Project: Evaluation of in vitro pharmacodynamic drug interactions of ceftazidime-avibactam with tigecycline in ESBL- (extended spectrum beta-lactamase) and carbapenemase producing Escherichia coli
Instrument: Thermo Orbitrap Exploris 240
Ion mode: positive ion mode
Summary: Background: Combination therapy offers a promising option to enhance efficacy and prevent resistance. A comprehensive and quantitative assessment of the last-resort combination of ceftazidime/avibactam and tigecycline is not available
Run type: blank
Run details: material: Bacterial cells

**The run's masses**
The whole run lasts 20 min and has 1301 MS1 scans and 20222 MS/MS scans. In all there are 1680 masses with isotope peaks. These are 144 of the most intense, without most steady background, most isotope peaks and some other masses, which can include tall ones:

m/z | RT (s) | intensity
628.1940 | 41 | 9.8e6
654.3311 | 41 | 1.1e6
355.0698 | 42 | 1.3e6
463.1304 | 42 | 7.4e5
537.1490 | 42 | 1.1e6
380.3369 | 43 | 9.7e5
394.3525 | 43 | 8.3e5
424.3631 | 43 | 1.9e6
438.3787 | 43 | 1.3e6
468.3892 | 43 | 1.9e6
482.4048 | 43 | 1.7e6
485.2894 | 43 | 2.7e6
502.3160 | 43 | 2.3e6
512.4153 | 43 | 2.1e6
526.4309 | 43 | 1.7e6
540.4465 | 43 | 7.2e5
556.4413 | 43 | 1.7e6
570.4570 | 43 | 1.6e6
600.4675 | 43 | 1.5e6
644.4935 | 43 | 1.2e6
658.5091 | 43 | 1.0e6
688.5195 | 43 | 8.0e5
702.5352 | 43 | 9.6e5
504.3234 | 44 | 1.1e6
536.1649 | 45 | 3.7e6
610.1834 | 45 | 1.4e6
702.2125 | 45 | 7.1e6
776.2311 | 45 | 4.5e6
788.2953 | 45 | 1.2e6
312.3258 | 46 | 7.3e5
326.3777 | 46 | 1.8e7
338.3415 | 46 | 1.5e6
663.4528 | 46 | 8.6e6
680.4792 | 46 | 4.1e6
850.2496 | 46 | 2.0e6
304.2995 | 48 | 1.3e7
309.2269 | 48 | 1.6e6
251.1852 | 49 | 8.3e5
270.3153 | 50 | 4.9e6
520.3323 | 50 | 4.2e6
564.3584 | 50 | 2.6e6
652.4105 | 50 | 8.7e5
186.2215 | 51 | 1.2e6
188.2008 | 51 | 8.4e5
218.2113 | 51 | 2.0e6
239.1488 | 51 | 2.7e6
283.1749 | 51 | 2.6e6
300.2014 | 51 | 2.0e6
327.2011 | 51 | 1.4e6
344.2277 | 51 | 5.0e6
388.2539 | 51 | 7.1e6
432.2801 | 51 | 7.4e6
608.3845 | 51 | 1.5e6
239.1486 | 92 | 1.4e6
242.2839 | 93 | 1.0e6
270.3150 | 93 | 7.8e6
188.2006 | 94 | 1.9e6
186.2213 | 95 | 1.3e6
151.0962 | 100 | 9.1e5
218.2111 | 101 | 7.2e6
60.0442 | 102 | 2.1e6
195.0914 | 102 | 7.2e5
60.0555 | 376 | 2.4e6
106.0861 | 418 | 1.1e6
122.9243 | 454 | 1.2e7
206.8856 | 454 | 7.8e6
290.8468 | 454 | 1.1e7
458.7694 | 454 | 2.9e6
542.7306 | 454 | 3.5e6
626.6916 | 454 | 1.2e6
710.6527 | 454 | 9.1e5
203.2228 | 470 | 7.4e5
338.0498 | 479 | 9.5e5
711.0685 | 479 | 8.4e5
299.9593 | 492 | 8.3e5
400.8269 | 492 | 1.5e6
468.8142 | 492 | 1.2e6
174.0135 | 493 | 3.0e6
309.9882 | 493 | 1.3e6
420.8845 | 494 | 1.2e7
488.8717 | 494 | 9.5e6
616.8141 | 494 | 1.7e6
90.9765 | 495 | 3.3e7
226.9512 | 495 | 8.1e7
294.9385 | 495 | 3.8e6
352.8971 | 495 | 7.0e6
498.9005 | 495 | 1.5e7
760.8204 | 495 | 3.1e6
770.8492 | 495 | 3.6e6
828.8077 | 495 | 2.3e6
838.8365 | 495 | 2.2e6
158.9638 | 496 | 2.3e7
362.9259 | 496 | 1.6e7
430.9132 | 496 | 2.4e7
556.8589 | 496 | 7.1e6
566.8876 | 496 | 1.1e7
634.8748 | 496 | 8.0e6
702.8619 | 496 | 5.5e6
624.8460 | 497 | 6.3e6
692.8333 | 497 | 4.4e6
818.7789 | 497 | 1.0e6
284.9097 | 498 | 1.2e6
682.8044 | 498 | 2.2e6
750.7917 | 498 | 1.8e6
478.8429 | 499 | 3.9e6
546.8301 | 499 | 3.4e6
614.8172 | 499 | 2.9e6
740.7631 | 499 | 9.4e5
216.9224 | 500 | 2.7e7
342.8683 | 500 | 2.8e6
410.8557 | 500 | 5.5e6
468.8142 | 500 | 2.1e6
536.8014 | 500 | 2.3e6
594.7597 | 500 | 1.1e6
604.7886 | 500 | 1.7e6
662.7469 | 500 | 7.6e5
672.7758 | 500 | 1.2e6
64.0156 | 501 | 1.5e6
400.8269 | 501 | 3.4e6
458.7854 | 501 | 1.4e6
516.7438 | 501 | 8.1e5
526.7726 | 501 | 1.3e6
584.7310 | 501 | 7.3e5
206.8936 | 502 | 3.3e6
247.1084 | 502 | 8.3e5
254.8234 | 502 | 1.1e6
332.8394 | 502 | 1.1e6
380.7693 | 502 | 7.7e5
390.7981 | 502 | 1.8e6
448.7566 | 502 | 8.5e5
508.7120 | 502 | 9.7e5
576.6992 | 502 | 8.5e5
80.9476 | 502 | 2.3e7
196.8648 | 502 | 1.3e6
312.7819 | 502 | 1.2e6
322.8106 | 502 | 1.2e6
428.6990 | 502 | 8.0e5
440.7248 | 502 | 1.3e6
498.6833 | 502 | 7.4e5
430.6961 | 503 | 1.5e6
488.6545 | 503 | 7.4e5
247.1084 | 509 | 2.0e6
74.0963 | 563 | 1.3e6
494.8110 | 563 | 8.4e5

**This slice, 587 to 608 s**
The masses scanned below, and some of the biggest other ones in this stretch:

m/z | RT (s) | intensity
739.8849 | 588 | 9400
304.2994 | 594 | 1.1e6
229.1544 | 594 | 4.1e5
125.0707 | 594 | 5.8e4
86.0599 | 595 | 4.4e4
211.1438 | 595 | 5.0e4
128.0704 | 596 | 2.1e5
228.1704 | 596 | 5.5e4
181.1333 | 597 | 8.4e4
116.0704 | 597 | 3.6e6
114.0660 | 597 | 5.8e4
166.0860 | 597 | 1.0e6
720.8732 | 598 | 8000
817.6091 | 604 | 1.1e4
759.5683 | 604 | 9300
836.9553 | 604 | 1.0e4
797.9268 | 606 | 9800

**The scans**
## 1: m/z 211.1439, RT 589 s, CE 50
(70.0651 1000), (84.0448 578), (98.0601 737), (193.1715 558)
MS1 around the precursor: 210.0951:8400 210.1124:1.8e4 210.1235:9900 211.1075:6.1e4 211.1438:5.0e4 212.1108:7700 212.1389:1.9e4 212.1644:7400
Ion formula C11H19N2O2+; adduct and structure open. Class: Carboxylic acids and derivatives.
Peak formulas, by exact mass:
m/z 70.0651 C4H8N+
m/z 84.0448 C4H6NO+
m/z 98.0601 C5H8NO+
Possible structures for C11H18N2O2 [M+H]+ (probability):
0.32 Cyclo(proline-leucine), CC(C)CC1NC(=O)C2CCCN2C1=O
0.68 not listed

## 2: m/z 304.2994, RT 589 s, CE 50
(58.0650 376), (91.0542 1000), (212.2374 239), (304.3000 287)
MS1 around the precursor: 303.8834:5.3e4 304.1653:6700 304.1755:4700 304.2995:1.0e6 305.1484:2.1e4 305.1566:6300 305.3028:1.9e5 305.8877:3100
[M]+ of C21H38N: Benzododecinium, CCCCCCCCCCCC[N+](C)(C)Cc1ccccc1, or an isomer much like it. Class: Benzene and substituted derivatives.
Peak formulas, by exact mass:
m/z 58.0650 C3H8N+
m/z 91.0542 C7H7+
m/z 212.2374 C14H30N+ (C7H8 lost)
m/z 304.3000 C21H38N+ precursor

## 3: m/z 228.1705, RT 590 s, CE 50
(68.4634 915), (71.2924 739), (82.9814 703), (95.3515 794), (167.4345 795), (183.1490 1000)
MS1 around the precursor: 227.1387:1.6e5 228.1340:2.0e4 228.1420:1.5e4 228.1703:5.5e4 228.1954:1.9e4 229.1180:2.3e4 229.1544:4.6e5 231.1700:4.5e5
Ion formula C11H22N3O2+; adduct and structure open. A better scan would help confirm this. Much of the strong signal is not assigned to this ion. The spectrum may be mixed.

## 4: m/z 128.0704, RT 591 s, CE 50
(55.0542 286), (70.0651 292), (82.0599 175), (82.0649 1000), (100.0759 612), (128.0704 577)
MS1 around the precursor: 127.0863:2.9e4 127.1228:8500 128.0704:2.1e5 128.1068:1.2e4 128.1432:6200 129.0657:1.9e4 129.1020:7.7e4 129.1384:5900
C6H10NO2+; most likely C6H9NO2 as [M+H]+. No structure assigned.
Peak formulas, by exact mass:
m/z 55.0542 C4H7+ (C2H3NO2 lost)
m/z 70.0651 C4H8N+ (C2H2O2 lost)
m/z 82.0649 C5H8N+ (CH2O2 lost)
m/z 100.0759 C5H10NO+ (CO lost)
m/z 128.0704 C6H10NO2+ precursor

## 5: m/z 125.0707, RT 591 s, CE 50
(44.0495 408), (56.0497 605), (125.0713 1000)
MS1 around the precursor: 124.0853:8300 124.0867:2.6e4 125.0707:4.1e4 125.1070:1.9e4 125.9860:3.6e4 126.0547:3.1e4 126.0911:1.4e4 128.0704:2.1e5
Ion formula C6H9N2O+; adduct and structure open. Another ion of the same compound would help confirm this.
Peak formulas, by exact mass:
m/z 44.0495 C2H6N+ (C4H3NO lost)
m/z 56.0497 C3H6N+ (C3H3NO lost)
m/z 125.0713 C6H9N2O+ precursor

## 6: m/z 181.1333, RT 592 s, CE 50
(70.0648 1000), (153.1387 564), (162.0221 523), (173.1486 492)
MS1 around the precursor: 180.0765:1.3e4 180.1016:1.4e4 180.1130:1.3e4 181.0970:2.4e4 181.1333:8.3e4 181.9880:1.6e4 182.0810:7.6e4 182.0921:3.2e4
Ion formula C10H17N2O+; adduct and structure open.
Peak formulas, by exact mass:
m/z 70.0648 C4H8N+
m/z 153.1387 C9H17N2+ (CO lost)
Possible structures for C10H16N2O [M+H]+ (probability):
0.04 Smipine, O=CN1CCCCC1C1=NCCC1
0.04 2-(3,4-dihydro-2H-pyrrol-4-yl)piperidine-1-carbaldehyde, O=CN1CCCCC1C1C=NCC1
0.04 6,9-diazatricyclo[7.3.0.02,6]dodecan-7-one, O=C1CN2CCCC2C2CCCN12
0.88 not listed

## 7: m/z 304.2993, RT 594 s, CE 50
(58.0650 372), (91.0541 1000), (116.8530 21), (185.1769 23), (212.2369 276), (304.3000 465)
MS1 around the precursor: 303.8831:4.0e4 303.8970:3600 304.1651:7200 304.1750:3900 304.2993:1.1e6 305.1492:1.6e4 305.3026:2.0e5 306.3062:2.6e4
Ion formula C21H38N+; adduct and structure open. Class: Benzene and substituted derivatives.
Peak formulas, by exact mass:
m/z 58.0650 C3H8N+
m/z 91.0541 C7H7+
m/z 212.2369 C14H30N+ (C7H8 lost)
m/z 304.3000 C21H38N+ precursor

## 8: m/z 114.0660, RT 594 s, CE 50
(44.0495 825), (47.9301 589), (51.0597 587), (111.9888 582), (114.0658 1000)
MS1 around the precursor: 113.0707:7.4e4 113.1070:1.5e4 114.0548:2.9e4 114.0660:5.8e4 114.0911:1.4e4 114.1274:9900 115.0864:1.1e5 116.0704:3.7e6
Tentative composition C4H8N3O+.

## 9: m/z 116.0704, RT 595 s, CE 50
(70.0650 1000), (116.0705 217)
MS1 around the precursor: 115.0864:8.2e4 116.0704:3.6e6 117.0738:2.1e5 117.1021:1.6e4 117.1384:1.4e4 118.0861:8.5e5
Ion formula C5H10NO2+; adduct and structure open. May be an in-source fragment.
Peak formulas, by exact mass:
m/z 70.0650 C4H8N+ (CH2O2 lost)
m/z 116.0705 C5H10NO2+ precursor

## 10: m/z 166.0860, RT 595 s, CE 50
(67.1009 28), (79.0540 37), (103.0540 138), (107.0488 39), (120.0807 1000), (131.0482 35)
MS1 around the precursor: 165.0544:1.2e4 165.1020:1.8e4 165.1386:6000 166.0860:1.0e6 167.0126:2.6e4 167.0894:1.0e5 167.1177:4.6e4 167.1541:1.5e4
[M+H]+, C9H11NO2, NC(Cc1ccccc1)C(=O)O, Phenylalanine [level 2]. Class: Organic acids and derivatives / Carboxylic acids and derivatives.
Peak formulas, by exact mass:
m/z 79.0540 C6H7+ (C3H5NO2 lost)
m/z 103.0540 C8H7+ (CH5NO2 lost)
m/z 107.0488 C7H7O+ (C2H5NO lost)
m/z 120.0807 C8H10N+ (CH2O2 lost)
m/z 131.0482 C9H7O+ (H2O + NH3 lost)

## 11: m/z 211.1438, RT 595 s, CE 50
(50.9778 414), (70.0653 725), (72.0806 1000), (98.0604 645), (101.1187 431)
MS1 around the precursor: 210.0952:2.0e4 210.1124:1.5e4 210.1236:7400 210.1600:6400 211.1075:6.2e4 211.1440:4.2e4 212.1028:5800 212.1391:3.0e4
Ion formula C11H19N2O2+; adduct and structure open.
Peak formulas, by exact mass:
m/z 70.0653 C4H8N+
m/z 72.0806 C4H10N+
m/z 98.0604 C5H8NO+

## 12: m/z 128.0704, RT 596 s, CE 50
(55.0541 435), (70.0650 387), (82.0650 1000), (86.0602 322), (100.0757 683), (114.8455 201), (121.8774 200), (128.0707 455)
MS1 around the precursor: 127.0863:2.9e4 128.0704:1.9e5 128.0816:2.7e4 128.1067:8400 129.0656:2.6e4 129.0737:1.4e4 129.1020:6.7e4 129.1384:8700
Ion formula C6H10NO2+; adduct and structure open.
Peak formulas, by exact mass:
m/z 55.0541 C4H7+ (C2H3NO2 lost)
m/z 70.0650 C4H8N+ (C2H2O2 lost)
m/z 82.0650 C5H8N+ (CH2O2 lost)
m/z 86.0602 C4H8NO+ (C2H2O lost)
m/z 100.0757 C5H10NO+ (CO lost)
m/z 128.0707 C6H10NO2+ precursor

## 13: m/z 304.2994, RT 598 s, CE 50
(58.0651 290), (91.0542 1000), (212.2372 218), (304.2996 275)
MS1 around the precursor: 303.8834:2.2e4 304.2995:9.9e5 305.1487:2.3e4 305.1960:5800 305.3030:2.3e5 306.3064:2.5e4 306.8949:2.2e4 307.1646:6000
Ion formula C21H38N+; adduct and structure open. Class: Benzene and substituted derivatives.
Peak formulas, by exact mass:
m/z 58.0651 C3H8N+
m/z 91.0542 C7H7+
m/z 212.2372 C14H30N+ (C7H8 lost)
m/z 304.2996 C21H38N+ precursor

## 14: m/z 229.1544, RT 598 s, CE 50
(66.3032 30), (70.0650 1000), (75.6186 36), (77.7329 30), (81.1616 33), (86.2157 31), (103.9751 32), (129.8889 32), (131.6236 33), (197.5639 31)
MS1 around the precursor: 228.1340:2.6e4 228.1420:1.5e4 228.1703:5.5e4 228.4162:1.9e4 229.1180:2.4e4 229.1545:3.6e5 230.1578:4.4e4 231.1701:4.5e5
Ion formula C11H21N2O3+; adduct and structure open.
Peak formulas, by exact mass:
m/z 70.0650 C4H8N+

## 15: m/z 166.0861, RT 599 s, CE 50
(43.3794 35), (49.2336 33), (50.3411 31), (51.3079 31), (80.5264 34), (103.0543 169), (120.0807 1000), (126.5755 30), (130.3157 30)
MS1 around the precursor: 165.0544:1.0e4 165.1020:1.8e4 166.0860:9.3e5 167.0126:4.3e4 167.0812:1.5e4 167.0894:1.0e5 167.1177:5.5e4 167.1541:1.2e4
Likely Phenylalanine, NC(Cc1ccccc1)C(=O)O (C9H11NO2, [M+H]+). Class: Carboxylic acids and derivatives. A better scan would help confirm this.
Peak formulas, by exact mass:
m/z 103.0543 C8H7+ (CH5NO2 lost)
m/z 120.0807 C8H10N+ phenylalanine immonium
Possible structures for C9H11NO2 [M+H]+ (probability):
0.89 Phenylalanine, NC(Cc1ccccc1)C(=O)O
0.11 not listed

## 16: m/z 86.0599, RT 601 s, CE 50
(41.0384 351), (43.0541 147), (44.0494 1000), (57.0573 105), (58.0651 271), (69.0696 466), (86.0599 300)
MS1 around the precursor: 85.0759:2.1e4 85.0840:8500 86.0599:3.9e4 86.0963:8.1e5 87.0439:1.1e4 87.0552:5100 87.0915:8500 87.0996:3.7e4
C4H8NO+; most likely C4H7NO as [M+H]+. No structure assigned. The spectrum may be mixed.
Peak formulas, by exact mass:
m/z 41.0384 C3H5+ (CH3NO lost)
m/z 43.0541 C3H7+ (HNCO lost)
m/z 44.0494 C2H6N+ (C2H2O lost)
m/z 58.0651 C3H8N+ (CO lost)
m/z 86.0599 C4H8NO+ precursor
Possible structures for C4H7NO [M+H]+ (probability):
0.10 pyrrolidin-3-one, O=C1CCNC1
0.03 2-methylazetidin-3-one, CC1NCC1=O
0.87 not listed

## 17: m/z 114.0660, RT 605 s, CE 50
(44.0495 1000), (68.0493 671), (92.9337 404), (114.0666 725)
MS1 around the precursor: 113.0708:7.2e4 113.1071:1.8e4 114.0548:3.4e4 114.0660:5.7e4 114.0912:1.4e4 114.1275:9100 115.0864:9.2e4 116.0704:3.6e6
C4H8N3O+; most likely C4H7N3O as [M+H]+. No structure assigned.

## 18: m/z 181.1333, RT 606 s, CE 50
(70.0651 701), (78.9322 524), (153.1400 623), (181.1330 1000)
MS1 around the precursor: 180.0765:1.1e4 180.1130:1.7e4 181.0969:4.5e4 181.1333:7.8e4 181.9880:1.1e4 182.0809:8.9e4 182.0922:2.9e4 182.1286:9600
Ion formula C10H17N2O+; adduct and structure open.

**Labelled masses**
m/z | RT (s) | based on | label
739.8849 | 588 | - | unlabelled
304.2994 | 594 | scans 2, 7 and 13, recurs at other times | Benzododecinium or an isomer, C21H38N [M]+, usually a lab contaminant (perhaps background, or a peak's tail)
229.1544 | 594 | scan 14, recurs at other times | C11H21N2O3+ (perhaps background, or a peak's tail)
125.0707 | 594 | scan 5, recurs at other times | probably C6H9N2O+ (perhaps background, or a peak's tail)
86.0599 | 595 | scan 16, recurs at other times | probably C4H7NO [M+H]+ (the spectrum may be mixed) (perhaps background, or a peak's tail)
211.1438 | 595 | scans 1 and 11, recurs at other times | C11H19N2O2+ (perhaps background, or a peak's tail)
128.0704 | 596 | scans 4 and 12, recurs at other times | probably C6H9NO2 [M+H]+ (perhaps background, or a peak's tail)
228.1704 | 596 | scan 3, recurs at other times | probably C11H22N3O2+ (the spectrum may be mixed) (perhaps background, or a peak's tail)
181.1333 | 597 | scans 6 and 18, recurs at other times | C10H17N2O+ (perhaps background, or a peak's tail)
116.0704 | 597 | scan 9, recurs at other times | probably C5H10NO2+ (perhaps background, or a peak's tail)
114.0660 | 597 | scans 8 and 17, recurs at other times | probably C4H7N3O [M+H]+ (perhaps background, or a peak's tail)
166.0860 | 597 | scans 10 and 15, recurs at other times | putatively Phenylalanine, C9H11NO2 [M+H]+ (perhaps background, or a peak's tail)
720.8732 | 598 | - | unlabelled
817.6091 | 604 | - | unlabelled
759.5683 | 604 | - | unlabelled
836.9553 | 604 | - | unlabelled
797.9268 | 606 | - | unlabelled